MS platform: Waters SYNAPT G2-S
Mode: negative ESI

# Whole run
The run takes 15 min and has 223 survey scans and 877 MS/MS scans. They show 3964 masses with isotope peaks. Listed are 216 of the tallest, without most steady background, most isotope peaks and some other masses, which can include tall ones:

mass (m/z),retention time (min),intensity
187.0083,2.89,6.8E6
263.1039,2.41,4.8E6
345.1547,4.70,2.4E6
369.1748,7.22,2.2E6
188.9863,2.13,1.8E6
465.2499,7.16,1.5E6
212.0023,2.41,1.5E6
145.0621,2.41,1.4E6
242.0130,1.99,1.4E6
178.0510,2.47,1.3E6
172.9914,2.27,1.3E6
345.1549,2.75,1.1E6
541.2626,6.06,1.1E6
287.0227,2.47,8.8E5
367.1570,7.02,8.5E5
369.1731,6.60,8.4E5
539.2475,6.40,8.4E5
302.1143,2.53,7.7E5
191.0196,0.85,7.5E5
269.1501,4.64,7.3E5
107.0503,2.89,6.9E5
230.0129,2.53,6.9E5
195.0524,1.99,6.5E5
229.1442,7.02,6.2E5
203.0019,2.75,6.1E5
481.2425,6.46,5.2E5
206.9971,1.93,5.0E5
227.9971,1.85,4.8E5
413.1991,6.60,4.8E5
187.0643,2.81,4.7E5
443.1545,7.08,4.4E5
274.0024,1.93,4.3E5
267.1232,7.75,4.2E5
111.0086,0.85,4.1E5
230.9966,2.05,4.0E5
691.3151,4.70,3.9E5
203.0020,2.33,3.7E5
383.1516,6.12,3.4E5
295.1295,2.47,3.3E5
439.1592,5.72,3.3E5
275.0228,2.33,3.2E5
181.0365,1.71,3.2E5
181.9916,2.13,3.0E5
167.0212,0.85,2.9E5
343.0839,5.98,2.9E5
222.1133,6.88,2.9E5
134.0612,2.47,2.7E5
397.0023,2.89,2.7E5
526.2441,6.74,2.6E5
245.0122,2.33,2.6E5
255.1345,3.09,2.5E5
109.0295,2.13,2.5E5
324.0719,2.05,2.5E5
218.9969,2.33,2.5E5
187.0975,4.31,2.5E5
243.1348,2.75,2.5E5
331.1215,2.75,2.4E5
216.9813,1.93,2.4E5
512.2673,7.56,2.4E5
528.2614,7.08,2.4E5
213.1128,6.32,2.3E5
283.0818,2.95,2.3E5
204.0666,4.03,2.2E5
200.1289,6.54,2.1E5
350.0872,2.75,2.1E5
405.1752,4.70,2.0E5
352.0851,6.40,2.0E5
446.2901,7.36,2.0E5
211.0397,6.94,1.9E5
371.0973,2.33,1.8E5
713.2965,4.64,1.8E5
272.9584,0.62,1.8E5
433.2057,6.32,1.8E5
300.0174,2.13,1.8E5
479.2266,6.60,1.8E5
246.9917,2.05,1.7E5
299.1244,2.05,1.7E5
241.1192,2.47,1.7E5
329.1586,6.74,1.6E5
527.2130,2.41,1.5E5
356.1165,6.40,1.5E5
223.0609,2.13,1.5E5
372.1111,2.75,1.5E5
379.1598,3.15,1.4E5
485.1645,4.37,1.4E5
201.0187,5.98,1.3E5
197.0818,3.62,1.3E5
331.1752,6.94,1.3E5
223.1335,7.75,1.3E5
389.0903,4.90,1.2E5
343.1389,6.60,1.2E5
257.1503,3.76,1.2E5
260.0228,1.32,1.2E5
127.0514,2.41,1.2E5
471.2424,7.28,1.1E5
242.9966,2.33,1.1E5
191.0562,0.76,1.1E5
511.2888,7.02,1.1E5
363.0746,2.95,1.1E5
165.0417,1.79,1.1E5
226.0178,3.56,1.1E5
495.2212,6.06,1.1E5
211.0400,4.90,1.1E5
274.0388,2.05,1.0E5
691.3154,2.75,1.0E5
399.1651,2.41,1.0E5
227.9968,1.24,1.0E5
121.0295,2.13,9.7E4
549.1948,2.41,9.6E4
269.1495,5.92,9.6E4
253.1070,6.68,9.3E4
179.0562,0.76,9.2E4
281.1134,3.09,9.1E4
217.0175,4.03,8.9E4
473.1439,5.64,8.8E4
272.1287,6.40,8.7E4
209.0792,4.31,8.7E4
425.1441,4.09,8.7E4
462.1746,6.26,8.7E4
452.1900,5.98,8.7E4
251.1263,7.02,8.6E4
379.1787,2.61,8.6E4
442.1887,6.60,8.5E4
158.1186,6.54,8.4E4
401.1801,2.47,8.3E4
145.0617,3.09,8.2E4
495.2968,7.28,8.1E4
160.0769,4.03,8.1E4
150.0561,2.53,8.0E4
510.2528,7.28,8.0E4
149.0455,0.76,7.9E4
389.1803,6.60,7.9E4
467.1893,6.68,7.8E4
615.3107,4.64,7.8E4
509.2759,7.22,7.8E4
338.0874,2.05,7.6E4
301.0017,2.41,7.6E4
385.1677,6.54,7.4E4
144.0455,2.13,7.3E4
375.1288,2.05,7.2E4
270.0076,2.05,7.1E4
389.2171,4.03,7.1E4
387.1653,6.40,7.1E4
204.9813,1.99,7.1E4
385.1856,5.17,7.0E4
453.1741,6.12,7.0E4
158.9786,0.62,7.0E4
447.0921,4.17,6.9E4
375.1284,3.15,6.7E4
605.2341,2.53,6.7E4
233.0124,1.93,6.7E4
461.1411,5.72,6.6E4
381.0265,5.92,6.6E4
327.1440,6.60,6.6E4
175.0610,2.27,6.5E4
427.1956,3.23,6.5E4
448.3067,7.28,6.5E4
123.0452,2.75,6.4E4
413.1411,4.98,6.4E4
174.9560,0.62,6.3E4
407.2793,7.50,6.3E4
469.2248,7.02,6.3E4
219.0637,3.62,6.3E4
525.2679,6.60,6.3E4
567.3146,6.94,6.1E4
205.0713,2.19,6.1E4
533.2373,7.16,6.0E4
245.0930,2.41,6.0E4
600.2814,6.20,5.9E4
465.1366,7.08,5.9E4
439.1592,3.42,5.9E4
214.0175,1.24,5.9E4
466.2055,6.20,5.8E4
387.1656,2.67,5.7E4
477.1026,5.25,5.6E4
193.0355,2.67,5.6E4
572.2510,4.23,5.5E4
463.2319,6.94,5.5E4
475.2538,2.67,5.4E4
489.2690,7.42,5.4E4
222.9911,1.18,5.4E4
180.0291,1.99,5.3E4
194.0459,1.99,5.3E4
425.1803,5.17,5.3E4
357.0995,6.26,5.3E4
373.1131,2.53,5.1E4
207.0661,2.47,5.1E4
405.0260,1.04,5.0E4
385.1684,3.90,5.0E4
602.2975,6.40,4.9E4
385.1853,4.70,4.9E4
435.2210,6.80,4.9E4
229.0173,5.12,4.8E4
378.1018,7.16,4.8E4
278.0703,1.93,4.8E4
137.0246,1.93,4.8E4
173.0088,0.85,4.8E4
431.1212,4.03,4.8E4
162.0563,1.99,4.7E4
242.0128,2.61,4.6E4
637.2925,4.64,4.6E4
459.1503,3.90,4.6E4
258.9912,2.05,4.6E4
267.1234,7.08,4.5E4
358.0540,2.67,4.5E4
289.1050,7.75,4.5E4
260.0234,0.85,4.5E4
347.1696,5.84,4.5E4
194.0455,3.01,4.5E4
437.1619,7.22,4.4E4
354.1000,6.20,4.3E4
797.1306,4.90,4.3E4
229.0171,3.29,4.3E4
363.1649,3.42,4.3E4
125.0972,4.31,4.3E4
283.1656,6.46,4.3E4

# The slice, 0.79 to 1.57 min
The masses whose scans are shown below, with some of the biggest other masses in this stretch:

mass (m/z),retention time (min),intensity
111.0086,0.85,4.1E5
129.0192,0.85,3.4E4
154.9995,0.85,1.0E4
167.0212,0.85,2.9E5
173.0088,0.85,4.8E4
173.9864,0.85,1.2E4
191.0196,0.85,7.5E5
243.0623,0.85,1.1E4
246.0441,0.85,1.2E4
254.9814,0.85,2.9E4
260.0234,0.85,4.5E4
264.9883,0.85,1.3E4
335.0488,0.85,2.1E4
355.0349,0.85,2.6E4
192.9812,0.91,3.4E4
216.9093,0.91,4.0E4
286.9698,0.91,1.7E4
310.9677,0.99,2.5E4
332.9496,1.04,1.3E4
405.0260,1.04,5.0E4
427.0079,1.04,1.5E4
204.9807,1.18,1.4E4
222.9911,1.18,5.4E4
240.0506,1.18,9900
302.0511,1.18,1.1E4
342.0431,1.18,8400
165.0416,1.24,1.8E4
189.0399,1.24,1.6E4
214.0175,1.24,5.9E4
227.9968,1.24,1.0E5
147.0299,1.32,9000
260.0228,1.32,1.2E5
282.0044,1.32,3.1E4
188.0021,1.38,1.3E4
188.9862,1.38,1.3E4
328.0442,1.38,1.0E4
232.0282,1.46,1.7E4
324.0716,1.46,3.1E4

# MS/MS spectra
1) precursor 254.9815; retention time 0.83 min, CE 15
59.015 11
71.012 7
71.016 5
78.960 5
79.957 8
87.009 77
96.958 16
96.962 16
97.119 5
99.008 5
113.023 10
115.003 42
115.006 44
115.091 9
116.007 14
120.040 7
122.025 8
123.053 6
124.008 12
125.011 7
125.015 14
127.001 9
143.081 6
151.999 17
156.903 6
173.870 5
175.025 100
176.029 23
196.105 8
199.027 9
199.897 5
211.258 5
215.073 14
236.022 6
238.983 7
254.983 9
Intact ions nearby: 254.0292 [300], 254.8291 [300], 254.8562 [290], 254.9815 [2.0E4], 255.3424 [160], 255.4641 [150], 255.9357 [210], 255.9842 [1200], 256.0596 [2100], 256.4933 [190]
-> Ion formula probably C6H7O9S-.
Peak formulas, by exact mass:
- 59.015 C2H3O2-
- 87.009 C3H3O3-
- 99.008 C4H3O3-
- 115.003 C4H3O4-
- 175.025 C6H7O6- (SO3 lost)
- 254.983 C6H7O9S- (precursor)
Ranked candidates for C6H8O9S [M-H]-:
- ascorbic acid 2-sulfate, O=C1OC(C(O)CO)C(O)=C1OS(=O)(=O)O: 38%
- Ascorbic acid 3-sulfate, O=C1OC(C(O)CO)C(OS(=O)(=O)O)=C1O: 7%
- other: 55%

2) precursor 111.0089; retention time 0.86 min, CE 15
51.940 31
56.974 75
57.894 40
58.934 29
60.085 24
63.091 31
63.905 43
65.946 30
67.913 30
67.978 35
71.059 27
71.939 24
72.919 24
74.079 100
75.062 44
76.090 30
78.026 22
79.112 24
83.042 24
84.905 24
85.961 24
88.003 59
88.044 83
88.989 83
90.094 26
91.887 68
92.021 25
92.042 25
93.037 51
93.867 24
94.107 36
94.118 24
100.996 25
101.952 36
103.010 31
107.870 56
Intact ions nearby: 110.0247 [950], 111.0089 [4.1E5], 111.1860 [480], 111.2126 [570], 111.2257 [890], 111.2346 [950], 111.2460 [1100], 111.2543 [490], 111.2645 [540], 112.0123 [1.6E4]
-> Ion formula probably C5H3O3-. Some main peaks are unassigned, so the spectrum may be mixed.

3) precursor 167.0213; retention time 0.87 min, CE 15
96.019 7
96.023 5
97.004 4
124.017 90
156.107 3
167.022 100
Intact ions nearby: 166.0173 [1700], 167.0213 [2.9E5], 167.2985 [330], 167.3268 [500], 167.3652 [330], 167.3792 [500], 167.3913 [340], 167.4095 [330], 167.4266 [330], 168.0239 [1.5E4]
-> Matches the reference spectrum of Uric acid. Formula C5H4N4O3, ion [M-H]-, structure O=c1[nH]c(=O)c2[nH]c(=O)[nH]c2[nH]1.
Peak formulas, by exact mass:
- 96.019 C3H2N3O- (C2HNO2 lost)
- 97.004 C3HN2O2- (C2H2N2O lost)
- 124.017 C4H2N3O2- (HNCO lost)
- 167.022 C5H3N4O3- (precursor)

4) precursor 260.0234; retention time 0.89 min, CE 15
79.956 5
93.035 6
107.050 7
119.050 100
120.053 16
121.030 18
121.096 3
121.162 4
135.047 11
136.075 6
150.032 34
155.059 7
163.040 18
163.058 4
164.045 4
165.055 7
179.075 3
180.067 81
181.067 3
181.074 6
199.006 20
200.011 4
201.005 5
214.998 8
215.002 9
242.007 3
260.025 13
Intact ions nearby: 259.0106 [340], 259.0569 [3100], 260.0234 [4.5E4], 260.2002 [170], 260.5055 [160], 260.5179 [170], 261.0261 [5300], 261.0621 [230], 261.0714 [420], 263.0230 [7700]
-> Ion formula C9H10NO6S-; adduct and structure open.
Peak formulas, by exact mass:
- 93.035 C6H5O-
- 107.050 C7H7O-
- 119.050 C8H7O-
- 121.030 C7H5O2-
- 163.040 C9H7O3- (H3NO3S lost)
- 165.055 C9H9O3- (HNO3S lost)
- 180.067 C9H10NO3- (SO3 lost)
- 199.006 C8H7O4S- (CH3NO2 lost)
- 215.002 C8H7O5S- (CH3NO lost)
- 260.025 C9H10NO6S- (precursor)

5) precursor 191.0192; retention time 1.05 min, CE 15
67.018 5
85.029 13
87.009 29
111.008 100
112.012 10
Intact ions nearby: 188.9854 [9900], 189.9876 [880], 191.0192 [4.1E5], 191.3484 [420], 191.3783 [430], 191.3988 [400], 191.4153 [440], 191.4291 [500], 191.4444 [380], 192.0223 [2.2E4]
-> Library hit: Citric acid; C6H8O7; [M-H]-; O=C(O)CC(O)(CC(=O)O)C(=O)O.
Peak formulas, by exact mass:
- 85.029 C4H5O2-
- 87.009 C3H3O3-
- 111.008 C5H3O3- (CH4O4 lost)

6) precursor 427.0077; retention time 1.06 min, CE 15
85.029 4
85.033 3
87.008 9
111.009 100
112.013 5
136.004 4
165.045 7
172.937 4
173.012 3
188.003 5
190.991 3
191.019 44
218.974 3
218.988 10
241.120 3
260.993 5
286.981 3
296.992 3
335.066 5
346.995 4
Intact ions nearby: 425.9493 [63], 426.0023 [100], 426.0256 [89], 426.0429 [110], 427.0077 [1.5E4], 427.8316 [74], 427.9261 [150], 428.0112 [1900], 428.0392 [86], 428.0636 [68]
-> No formula scored well. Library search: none.

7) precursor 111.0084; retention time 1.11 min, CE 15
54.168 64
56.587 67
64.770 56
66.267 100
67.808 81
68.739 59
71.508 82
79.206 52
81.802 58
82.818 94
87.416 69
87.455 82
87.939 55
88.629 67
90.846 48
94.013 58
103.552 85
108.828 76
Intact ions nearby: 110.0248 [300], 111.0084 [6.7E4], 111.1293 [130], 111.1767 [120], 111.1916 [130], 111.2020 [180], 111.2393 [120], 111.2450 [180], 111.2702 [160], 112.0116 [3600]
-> Appears at about the same time as scan 5, whose fragments include this mass, so it may be a piece formed before the scan. From this scan alone: Ion formula probably C5H3O3-. This scan alone may not settle the call. Some main peaks are unassigned, so the spectrum may be mixed.

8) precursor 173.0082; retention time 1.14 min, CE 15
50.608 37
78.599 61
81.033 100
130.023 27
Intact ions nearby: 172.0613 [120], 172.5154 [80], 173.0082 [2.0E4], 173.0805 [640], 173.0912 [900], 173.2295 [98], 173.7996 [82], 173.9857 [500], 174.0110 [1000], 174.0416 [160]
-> Ion formula probably C6H5O6-. This scan alone may not settle the call. Some main peaks are unassigned, so the spectrum may be mixed.

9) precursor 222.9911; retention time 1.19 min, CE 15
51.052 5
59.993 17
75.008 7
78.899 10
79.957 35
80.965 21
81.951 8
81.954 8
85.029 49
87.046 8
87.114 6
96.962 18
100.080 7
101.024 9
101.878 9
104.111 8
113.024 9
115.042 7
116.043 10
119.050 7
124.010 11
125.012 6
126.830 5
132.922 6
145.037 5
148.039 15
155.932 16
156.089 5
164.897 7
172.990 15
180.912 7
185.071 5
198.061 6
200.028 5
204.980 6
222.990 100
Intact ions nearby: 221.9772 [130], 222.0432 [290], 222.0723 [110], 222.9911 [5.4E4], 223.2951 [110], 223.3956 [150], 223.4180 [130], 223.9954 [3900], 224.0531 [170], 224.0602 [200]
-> Ion formula probably C6H7O7S-.

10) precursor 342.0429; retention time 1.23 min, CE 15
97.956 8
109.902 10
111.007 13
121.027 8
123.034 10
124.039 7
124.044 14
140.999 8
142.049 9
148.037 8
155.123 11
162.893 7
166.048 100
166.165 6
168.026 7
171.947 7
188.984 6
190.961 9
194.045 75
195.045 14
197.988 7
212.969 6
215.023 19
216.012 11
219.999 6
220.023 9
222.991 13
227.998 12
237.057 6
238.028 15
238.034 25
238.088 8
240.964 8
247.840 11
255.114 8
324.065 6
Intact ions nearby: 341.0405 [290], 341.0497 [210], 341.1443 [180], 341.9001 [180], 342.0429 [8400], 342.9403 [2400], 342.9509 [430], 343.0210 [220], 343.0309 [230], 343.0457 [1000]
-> No formula scored well. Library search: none.

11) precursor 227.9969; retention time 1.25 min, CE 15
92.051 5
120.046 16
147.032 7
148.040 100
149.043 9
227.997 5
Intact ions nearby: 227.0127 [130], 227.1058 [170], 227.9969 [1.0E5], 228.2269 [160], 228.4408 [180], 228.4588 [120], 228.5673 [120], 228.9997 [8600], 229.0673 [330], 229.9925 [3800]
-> Ion C8H6NO5S-, likely [M-H]- of C8H7NO5S; structure open.
Peak formulas, by exact mass:
- 92.051 C6H6N-
- 120.046 C7H6NO-
- 148.040 C8H6NO2- (SO3 lost)
- 227.997 C8H6NO5S- (precursor)
Ranked candidates for C8H7NO5S [M-H]-:
- (2-oxo-1,3-dihydroindol-5-yl) hydrogen sulfate, O=C1Cc2cc(OS(=O)(=O)O)ccc2N1: 22%
- (5-hydroxy-1H-indol-6-yl) hydrogen sulfate, O=S(=O)(O)Oc1cc2[nH]ccc2cc1O: 7%
- O=C1Cc2ccc(OS(=O)(=O)O)cc2N1 (in silico): 4%
- other: 67%

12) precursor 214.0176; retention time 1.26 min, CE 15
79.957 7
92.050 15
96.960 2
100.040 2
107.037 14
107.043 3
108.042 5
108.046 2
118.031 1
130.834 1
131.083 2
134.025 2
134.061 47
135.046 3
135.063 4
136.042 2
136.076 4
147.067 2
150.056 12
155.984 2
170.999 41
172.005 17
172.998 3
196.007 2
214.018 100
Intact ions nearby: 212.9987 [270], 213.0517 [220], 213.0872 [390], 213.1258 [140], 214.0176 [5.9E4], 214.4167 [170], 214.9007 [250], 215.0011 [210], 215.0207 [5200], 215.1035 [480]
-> [M-H]- of C8H9NO4S, probably 4-acetamidobenzenesulfonic acid, CC(=O)Nc1ccc(S(=O)(=O)O)cc1.
Peak formulas, by exact mass:
- 92.050 C6H6N-
- 96.960 HO4S-
- 100.040 C4H6NO2-
- 108.046 C6H6NO-
- 134.025 C7H4NO2- (CH4O2S lost)
- 134.061 C8H8NO- from *c1ccc(NC(C)=O)cc1
- 135.046 C8H7O2- (HNO2S lost)
- 150.056 C8H8NO2- (O2S lost)
- 214.018 C8H8NO4S- (precursor)
Ranked candidates for C8H9NO4S [M-H]-:
- 4-acetamidobenzenesulfonic acid, CC(=O)Nc1ccc(S(=O)(=O)O)cc1: 73%
- other: 27%

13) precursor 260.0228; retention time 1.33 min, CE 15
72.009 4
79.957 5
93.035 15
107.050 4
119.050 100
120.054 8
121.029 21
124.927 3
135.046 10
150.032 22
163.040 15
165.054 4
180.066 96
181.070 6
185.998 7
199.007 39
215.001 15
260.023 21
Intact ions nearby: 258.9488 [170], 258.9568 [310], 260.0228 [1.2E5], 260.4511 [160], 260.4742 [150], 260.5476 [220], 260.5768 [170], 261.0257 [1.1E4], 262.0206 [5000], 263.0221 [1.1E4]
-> Elutes with scan 12, and together they fit one molecule, C8H9NO4S, as [M-H]- there and [M+HCOO]- here. The ion is then C9H10NO6S-.
Peak formulas, by exact mass:
- 93.035 C6H5O-
- 107.050 C7H7O-
- 119.050 C8H7O-
- 121.029 C7H5O2-
- 135.046 C8H7O2-
- 163.040 C9H7O3- (H3NO3S lost)
- 180.066 C9H10NO3- (SO3 lost)
- 199.007 C8H7O4S- (CH3NO2 lost)
- 215.001 C8H7O5S- (CH3NO lost)
- 260.023 C9H10NO6S- (precursor)

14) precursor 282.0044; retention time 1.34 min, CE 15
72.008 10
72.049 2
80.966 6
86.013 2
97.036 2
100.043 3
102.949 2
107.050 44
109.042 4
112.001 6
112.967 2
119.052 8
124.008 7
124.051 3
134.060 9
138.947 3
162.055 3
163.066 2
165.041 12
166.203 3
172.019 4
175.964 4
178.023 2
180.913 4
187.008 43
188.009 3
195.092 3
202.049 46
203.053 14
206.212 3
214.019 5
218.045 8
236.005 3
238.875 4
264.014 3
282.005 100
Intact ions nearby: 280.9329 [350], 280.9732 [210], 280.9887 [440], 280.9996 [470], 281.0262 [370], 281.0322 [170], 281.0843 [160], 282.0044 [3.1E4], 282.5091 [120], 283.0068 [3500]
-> Elutes with scan 12, and together they fit one molecule, C8H9NO4S, as [M-H]- there and [M-H+HCOONa]- here. Without that clue: [M+Na-2H]- of C9H11NO6S; best candidate, uncertain: tyrosine O-sulfate, NC(Cc1ccc(OS(=O)(=O)O)cc1)C(=O)O. Class: Carboxylic acids and derivatives. This ion alone may not settle the call.
Peak formulas, by exact mass:
- 80.966 HO3S-
- 107.050 C7H7O-
- 112.001 C2H3NNaO3-
- 112.967 C2H2NaO2S-
- 124.008 C2H6NO3S-
- 138.947 C3NaO3S-
- 162.055 C7H9NNaO2-
- 175.964 C2H3NNaO5S-
- 187.008 C7H7O4S- (C2H2NNaO2 lost)
- 202.049 C9H9NNaO3- (SO3 lost)
- 214.019 C8H8NO4S- (CHNaO2 lost)
- 218.045 C9H9NNaO4- (O2S lost)
- 282.005 C9H9NNaO6S- (precursor)

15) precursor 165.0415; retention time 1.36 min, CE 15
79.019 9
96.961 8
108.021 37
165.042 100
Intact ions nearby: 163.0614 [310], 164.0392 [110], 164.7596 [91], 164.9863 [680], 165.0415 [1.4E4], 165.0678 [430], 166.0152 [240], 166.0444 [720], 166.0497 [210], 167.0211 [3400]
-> Ion C6H5N4O2-, likely [M-H]- of C6H6N4O2; structure open.
Peak formulas, by exact mass:
- 108.021 C4H2N3O- (C2H3NO lost)
- 165.042 C6H5N4O2- (precursor)
Ranked candidates for C6H6N4O2 [M-H]-:
- 1-Methylxanthine, Cn1c(=O)[nH]c2nc[nH]c2c1=O: 43%
- 1-methyl-7,9-dihydropurine-6,8-dione, Cn1cnc2[nH]c(=O)[nH]c2c1=O: 7%
- O=C1NC=NC2C(CO)=NN=C12: 6%
- other: 44%

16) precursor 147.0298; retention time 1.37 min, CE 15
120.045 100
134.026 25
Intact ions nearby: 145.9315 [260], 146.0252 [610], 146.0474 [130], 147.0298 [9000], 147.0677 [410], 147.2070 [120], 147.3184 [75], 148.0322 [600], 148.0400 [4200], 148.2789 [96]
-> Ion formula probably C5H7O5-. This scan alone may not settle the call. Some main peaks are unassigned, so the spectrum may be mixed.

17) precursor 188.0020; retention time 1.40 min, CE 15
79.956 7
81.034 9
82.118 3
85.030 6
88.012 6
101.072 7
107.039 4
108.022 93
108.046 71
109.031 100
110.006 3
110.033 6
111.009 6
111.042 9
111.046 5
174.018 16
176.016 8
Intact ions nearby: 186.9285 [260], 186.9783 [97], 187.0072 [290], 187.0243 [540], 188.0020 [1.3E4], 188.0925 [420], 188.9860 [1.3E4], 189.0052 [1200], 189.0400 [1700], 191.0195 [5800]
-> Ion C6H6NO4S-, likely [M-H]- of C6H7NO4S; structure open.
Peak formulas, by exact mass:
- 81.034 C5H5O-
- 85.030 C4H5O2-
- 108.046 C6H6NO- (SO3 lost)
- 109.031 C6H5O2- (HNO2S lost)
- 111.009 C5H3O3- (CH3NOS lost)
Ranked candidates for C6H7NO4S [M-H]-:
- 2-aminophenol-4-sulfonic acid, Nc1cc(S(=O)(=O)O)ccc1O: 15%
- other: 85%

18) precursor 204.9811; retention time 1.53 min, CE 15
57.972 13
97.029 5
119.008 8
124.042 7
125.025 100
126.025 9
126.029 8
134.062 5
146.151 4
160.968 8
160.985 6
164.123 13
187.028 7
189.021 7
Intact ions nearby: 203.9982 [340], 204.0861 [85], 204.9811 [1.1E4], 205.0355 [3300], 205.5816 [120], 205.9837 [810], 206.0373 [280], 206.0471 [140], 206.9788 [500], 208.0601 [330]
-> This mass peaks at the same time as that of scan 9, which has this ion among its fragments, so it may be a piece broken off in the ion source. Going by this scan only: [M-H]- of C6H6O6S; a weak lead is 3-Hydroxy-2-methyl-4-pyrone sulfate, Cc1occc(=O)c1OS(=O)(=O)O or something close to it.
Peak formulas, by exact mass:
- 97.029 C5H5O2-
- 125.025 C6H5O3- (SO3 lost)
Ranked candidates for C6H6O6S [M-H]-:
- 3-Hydroxy-2-methyl-4-pyrone sulfate, Cc1occc(=O)c1OS(=O)(=O)O: 38%
- other: 62%

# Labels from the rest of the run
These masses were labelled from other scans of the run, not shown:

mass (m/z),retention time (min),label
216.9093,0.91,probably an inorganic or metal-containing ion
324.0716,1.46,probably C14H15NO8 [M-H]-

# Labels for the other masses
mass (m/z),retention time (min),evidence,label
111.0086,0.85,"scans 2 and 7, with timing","C5H3O3-, probably an in-source fragment of the molecule that gives 191.0196 (putatively Citric acid)"
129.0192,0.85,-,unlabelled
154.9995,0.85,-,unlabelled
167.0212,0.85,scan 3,"putatively Uric acid, C5H4N4O3 [M-H]-"
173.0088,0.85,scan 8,tentatively C6H5O6- (the spectrum may be mixed)
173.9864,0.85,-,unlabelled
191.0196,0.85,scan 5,"putatively Citric acid, C6H8O7 [M-H]-"
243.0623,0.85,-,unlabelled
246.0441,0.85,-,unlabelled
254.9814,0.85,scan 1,tentatively C6H7O9S-
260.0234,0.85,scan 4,C9H10NO6S-
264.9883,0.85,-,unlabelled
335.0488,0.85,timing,probably [2M-H]- of the molecule that gives 167.0212 (putatively Uric acid)
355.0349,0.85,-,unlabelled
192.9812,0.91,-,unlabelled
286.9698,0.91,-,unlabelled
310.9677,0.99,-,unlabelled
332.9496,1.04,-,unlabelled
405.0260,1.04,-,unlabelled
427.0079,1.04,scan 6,unlabelled
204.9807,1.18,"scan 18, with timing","tentatively 3-Hydroxy-2-methyl-4-pyrone sulfate or an isomer, C6H6O6S [M-H]-, though it may just be an in-source fragment of the molecule that gives 222.9911 (tentatively C6H7O7S-)"
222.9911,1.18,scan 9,tentatively C6H7O7S-
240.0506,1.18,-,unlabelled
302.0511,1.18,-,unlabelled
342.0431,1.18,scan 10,unlabelled
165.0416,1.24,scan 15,probably C6H6N4O2 [M-H]-
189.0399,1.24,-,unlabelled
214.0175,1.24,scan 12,"likely 4-acetamidobenzenesulfonic acid, C8H9NO4S [M-H]-"
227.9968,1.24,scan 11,probably C8H7NO5S [M-H]-
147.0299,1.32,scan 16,tentatively C5H7O5- (the spectrum may be mixed)
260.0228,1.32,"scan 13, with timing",probably [M+HCOO]- of the molecule that gives 214.0175 (likely 4-acetamidobenzenesulfonic acid)
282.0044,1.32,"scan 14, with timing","tentatively tyrosine O-sulfate, C9H11NO6S [M+Na-2H]-, though it may just be [M-H+HCOONa]- of the molecule that gives 214.0175 (likely 4-acetamidobenzenesulfonic acid)"
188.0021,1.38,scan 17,probably C6H7NO4S [M-H]-
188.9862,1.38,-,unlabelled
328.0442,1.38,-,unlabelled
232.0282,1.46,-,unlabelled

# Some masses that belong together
- At 0.85 min, 2 masses probably come from one molecule, putatively Citric acid (C6H8O7): 191.0196 [M-H]- and 111.0086 fragment.
- At 0.85 min, 2 masses probably come from one molecule, putatively Uric acid (C5H4N4O3): 167.0212 [M-H]- and 335.0488 [2M-H]-.
- At 1.24 min, 2 masses probably come from one molecule, likely 4-acetamidobenzenesulfonic acid (C8H9NO4S): 214.0175 [M-H]- and 260.0228 [M+HCOO]-.